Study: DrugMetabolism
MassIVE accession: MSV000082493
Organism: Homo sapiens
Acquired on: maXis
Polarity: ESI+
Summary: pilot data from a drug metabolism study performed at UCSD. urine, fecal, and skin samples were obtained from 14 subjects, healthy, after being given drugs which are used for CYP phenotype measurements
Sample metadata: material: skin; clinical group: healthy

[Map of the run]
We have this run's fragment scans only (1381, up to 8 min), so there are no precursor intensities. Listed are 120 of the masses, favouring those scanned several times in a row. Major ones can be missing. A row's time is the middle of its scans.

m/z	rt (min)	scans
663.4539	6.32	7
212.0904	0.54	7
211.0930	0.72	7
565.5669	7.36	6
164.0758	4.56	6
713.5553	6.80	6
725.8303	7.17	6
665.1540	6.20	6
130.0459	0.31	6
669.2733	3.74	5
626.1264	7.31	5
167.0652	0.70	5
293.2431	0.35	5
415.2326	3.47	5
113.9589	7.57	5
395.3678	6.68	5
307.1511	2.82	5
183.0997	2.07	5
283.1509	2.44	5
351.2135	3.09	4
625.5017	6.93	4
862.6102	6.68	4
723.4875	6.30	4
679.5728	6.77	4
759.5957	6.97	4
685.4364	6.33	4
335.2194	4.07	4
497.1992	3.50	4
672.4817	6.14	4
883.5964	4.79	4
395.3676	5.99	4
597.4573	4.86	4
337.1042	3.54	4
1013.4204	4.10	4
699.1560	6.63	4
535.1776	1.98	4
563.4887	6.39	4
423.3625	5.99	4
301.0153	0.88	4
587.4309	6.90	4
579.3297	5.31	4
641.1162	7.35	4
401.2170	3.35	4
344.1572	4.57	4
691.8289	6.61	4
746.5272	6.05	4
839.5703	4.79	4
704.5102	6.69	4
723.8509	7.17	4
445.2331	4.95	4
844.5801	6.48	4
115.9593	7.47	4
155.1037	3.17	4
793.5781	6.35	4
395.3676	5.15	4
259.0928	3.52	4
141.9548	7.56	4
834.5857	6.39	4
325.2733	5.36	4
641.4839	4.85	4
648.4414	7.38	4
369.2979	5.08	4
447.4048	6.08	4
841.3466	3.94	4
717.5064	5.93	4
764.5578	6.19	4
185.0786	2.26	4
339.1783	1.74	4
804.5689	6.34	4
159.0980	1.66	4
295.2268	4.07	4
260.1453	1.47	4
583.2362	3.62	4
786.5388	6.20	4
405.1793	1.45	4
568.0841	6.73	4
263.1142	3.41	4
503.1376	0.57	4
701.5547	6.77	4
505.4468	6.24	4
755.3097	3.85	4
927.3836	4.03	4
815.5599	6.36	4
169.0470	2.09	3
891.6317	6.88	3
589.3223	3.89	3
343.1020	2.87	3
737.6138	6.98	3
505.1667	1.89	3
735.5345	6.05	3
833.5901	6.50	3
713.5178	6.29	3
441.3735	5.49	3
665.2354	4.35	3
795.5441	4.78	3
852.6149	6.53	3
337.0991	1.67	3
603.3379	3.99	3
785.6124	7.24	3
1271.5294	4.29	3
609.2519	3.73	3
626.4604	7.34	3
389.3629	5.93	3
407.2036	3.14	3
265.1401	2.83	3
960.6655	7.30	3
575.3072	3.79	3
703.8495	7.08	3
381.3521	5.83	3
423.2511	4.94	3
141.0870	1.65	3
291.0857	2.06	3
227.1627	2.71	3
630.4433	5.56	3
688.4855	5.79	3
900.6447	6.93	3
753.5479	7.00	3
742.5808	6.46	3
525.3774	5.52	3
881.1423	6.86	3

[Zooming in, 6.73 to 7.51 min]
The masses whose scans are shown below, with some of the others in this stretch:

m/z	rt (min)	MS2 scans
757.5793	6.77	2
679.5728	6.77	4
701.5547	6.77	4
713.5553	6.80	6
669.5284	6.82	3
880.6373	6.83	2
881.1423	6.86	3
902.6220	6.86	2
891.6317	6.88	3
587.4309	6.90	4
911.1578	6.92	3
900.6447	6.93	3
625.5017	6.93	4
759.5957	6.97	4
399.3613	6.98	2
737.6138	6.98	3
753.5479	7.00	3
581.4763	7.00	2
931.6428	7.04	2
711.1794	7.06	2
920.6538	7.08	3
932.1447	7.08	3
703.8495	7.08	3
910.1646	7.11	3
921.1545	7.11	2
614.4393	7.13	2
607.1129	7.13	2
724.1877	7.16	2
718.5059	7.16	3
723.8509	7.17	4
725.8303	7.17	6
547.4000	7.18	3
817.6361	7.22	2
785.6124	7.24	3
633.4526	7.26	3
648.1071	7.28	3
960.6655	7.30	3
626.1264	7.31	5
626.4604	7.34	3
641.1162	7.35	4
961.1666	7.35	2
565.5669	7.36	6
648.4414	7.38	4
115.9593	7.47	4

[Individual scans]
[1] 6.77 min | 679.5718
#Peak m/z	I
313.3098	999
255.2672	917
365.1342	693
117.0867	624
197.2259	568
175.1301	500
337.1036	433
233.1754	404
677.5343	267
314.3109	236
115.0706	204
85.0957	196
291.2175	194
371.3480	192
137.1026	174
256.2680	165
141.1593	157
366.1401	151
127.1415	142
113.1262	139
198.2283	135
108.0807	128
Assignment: Ion C38H79O9+, likely [M+H]+ of C38H78O9; structure open.

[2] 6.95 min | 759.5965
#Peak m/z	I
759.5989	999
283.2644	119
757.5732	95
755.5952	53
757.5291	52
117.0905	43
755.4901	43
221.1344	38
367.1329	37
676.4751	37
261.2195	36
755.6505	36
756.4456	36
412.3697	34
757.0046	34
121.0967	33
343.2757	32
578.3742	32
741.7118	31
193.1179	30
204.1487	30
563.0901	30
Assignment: Ion formula probably C41H84NaO10+. Another ion of the same compound would help confirm this.

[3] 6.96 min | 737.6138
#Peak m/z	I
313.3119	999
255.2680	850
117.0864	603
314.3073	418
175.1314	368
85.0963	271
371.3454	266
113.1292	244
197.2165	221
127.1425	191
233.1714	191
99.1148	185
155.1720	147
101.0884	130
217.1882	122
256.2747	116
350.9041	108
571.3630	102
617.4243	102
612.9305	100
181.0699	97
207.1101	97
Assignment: Ion formula probably C41H85O10+. This scan alone may not settle the call.

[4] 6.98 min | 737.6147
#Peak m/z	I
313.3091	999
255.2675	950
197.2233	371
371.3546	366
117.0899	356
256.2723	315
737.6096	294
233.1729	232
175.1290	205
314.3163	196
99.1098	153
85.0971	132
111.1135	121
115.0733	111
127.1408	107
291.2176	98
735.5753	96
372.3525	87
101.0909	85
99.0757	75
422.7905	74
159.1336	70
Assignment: Ion C41H85O10+, likely [M+H]+ of C41H84O10; structure open. (p = 0.74). Likely class: Organooxygen compounds.
Possible structures for C41H84O10 [M+H]+ (probability): CCCCCCCCCCCCCCOCC(C)OCC(C)OCC(C)OCC(C)OCC(C)OCC(C)OCC(C)OCC(C)OCC(C)O (in silico): 0.13 | other: 0.87
Peaks: m/z 115.0733 C6H11O2+ | m/z 117.0899 C6H13O2+ | m/z 233.1729 C12H25O4+ | m/z 255.2675 C17H35O+ | m/z 291.2176 C15H31O5+ | m/z 313.3091 C20H41O2+ | m/z 737.6096 precursor

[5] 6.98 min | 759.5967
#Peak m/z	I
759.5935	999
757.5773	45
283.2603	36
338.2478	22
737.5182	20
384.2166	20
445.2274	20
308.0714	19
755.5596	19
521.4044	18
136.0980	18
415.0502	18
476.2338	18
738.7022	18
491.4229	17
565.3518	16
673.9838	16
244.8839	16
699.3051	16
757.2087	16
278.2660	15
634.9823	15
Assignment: Elutes with scan 4, and the two masses fit one molecule, C41H84O10, as [M+H]+ there and [M+Na]+ here. That would make the ion C41H84NaO10+.

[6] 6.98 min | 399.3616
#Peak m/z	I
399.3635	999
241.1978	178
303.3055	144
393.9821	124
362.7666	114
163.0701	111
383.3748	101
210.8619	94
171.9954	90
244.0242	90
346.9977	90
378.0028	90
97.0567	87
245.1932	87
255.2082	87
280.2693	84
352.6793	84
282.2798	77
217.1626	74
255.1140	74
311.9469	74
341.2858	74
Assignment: Ion formula probably C28H47O+. This scan alone may not settle the call.

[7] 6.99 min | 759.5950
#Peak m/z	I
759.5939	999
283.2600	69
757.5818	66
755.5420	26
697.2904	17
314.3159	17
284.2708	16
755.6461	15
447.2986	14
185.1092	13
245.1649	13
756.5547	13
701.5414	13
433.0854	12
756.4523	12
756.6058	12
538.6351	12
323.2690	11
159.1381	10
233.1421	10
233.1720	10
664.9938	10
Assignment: Elutes with scan 4, and together they fit one molecule, C41H84O10, as [M+H]+ there and [M+Na]+ here. So this ion is probably C41H84NaO10+.

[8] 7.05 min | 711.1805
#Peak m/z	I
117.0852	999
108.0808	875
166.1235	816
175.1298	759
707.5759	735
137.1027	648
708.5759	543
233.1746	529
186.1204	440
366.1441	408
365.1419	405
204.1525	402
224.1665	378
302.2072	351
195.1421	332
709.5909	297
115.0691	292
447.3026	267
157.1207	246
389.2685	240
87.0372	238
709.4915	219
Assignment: Fragments with one fitting formula: 166.1235 C10H16NO+, 108.0808 C7H10N+.

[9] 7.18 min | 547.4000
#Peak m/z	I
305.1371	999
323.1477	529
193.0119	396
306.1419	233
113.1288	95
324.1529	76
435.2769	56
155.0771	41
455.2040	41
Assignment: Ion C33H55O6+, likely [M+H]+ of C33H54O6; structure open. (p = 0.94). Likely class: Benzene and substituted derivatives.
Peaks: m/z 193.0119 C9H5O5+ | m/z 305.1371 C17H21O5+ | m/z 323.1477 C17H23O6+

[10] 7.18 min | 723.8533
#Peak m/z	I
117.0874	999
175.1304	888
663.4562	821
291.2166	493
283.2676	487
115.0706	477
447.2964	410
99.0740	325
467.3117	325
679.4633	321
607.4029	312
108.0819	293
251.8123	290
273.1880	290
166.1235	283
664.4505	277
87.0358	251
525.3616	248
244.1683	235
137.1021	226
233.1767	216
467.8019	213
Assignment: Fragments with one fitting formula: 166.1235 C10H16NO+, 108.0819 C7H10N+.

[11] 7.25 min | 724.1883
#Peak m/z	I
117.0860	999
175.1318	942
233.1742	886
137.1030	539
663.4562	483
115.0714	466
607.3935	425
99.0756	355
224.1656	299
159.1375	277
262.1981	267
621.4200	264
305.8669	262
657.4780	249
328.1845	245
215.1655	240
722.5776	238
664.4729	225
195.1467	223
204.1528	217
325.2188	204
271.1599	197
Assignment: Not annotated.

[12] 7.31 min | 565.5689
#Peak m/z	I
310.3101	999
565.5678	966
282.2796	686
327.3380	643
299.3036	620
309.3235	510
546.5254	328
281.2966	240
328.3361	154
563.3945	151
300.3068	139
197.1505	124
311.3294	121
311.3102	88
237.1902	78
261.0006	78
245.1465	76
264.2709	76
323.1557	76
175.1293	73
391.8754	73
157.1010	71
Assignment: [M+H]+ of C36H72N2O2; a weak lead is N-[2-(hexadecanoylamino)ethyl]octadecanamide, CCCCCCCCCCCCCCCCCC(=O)NCCNC(=O)CCCCCCCCCCCCCCC or something close to it. This scan alone may not settle the call. (p = 0.69).
Peaks: m/z 157.1010 C12H13+ | m/z 281.2966 C18H37N2+ | m/z 282.2796 C18H36NO+ | m/z 299.3036 C18H39N2O+ | m/z 309.3235 C20H41N2+ | m/z 310.3101 C20H40NO+ | m/z 327.3380 C20H43N2O+ | m/z 565.5678 precursor

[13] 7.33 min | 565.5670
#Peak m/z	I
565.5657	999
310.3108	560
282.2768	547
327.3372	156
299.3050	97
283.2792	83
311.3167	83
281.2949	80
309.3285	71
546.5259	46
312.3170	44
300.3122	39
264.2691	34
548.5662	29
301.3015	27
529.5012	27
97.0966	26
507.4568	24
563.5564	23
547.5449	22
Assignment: [M+H]+ of C36H72N2O2; probably N-[2-(hexadecanoylamino)ethyl]octadecanamide, CCCCCCCCCCCCCCCCCC(=O)NCCNC(=O)CCCCCCCCCCCCCCC or a near isomer. (p = 0.71).
Peaks: m/z 264.2691 C18H34N+ | m/z 281.2949 C18H37N2+ | m/z 282.2768 C18H36NO+ | m/z 299.3050 C18H39N2O+ | m/z 310.3108 C20H40NO+ | m/z 327.3372 C20H43N2O+ | m/z 565.5657 precursor

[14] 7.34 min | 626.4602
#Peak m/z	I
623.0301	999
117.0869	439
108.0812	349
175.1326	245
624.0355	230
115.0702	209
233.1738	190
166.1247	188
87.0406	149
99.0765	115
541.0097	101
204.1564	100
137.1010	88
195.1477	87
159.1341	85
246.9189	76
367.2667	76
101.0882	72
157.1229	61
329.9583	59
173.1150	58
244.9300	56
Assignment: Fragments with one fitting formula: 157.1229 C9H17O2+, 108.0812 C7H10N+.

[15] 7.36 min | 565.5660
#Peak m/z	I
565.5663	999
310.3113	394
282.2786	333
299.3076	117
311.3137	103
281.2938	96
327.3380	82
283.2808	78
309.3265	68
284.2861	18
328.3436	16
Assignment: [M+H]+ of C36H72N2O2; probably N-[2-(hexadecanoylamino)ethyl]octadecanamide, CCCCCCCCCCCCCCCCCC(=O)NCCNC(=O)CCCCCCCCCCCCCCC or a near isomer. (p = 0.72).
Peaks: m/z 281.2938 C18H37N2+ | m/z 282.2786 C18H36NO+ | m/z 309.3265 C20H41N2+ | m/z 310.3113 C20H40NO+ | m/z 327.3380 C20H43N2O+ | m/z 565.5663 precursor

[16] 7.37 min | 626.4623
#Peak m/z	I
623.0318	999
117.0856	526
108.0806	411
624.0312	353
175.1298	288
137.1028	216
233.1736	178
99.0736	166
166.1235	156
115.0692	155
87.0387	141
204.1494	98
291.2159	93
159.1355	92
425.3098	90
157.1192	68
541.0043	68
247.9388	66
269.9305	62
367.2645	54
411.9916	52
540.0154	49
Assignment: Fragments with one fitting formula: 166.1235 C10H16NO+, 108.0806 C7H10N+.

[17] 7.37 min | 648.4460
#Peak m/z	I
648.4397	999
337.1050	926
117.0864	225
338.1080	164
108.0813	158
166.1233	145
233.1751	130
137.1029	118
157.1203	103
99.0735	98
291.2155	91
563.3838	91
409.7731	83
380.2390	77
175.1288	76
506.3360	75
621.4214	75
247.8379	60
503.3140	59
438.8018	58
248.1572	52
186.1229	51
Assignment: Fragments with one fitting formula: 166.1233 C10H16NO+, 108.0813 C7H10N+.

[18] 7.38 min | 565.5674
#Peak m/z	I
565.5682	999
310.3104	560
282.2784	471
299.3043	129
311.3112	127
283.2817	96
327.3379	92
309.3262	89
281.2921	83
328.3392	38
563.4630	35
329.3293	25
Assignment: [M+H]+ of C36H72N2O2; probably N-[2-(hexadecanoylamino)ethyl]octadecanamide, CCCCCCCCCCCCCCCCCC(=O)NCCNC(=O)CCCCCCCCCCCCCCC or a near isomer. (p = 0.72).
Peaks: m/z 281.2921 C18H37N2+ | m/z 282.2784 C18H36NO+ | m/z 299.3043 C18H39N2O+ | m/z 309.3262 C20H41N2+ | m/z 310.3104 C20H40NO+ | m/z 327.3379 C20H43N2O+ | m/z 565.5682 precursor

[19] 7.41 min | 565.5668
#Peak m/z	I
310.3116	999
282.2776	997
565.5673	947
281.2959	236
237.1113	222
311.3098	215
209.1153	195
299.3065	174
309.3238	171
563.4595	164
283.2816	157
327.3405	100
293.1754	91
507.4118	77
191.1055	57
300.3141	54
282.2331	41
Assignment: [M+H]+ of C36H72N2O2; probably N-[2-(hexadecanoylamino)ethyl]octadecanamide, CCCCCCCCCCCCCCCCCC(=O)NCCNC(=O)CCCCCCCCCCCCCCC or a near isomer. (p = 0.78). Likely class: Fatty Acyls.
Peaks: m/z 281.2959 C18H37N2+ | m/z 282.2776 C18H36NO+ | m/z 299.3065 C18H39N2O+ | m/z 309.3238 C20H41N2+ | m/z 310.3116 C20H40NO+ | m/z 565.5673 precursor

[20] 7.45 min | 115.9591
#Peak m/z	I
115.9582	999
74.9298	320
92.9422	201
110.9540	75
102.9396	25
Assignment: Likely inorganic or metal-containing ion. (p = 0.80)

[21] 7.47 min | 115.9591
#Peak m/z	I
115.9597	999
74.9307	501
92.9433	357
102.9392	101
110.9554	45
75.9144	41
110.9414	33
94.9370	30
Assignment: Likely inorganic or metal-containing ion. (p = 0.80)

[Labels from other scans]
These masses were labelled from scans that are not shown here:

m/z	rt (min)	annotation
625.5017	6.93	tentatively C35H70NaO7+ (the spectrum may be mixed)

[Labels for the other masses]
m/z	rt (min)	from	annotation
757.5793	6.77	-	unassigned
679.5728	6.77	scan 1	probably C38H78O9 [M+H]+
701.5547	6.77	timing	probably [M+Na]+ of the molecule that gives 679.5728 (C38H78O9)
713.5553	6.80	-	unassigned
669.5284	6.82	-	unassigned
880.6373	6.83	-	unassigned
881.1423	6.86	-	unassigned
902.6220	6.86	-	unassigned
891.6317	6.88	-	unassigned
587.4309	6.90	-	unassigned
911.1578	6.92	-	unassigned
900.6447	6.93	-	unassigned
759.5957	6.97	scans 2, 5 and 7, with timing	probably [M+Na]+ of the molecule that gives 737.6138 (C41H84O10)
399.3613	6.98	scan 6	tentatively C28H47O+
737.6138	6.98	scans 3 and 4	probably C41H84O10 [M+H]+
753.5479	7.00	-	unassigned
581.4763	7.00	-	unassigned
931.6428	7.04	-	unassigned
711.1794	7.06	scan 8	unassigned
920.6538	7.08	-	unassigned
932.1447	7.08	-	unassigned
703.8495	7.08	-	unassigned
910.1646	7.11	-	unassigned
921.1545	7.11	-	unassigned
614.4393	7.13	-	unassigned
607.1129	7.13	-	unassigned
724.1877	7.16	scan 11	unassigned
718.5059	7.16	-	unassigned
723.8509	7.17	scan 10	unassigned
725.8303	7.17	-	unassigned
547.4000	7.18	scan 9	probably C33H54O6 [M+H]+
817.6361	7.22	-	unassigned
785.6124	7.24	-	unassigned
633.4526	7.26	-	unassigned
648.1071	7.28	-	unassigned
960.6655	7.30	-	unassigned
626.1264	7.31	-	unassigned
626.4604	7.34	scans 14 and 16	unassigned
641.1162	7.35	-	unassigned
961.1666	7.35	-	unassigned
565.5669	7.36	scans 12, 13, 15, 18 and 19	likely N-[2-(hexadecanoylamino)ethyl]octadecanamide or an isomer, C36H72N2O2 [M+H]+, usually a lab contaminant
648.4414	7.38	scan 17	unassigned
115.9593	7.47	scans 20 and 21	probably an inorganic or metal-containing ion

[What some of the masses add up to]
- At 6.77 min, 2 masses probably come from one molecule, C38H78O9: 679.5728 [M+H]+ and 701.5547 [M+Na]+.
- At 6.98 min, 2 masses probably come from one molecule, C41H84O10: 737.6138 [M+H]+ and 759.5957 [M+Na]+.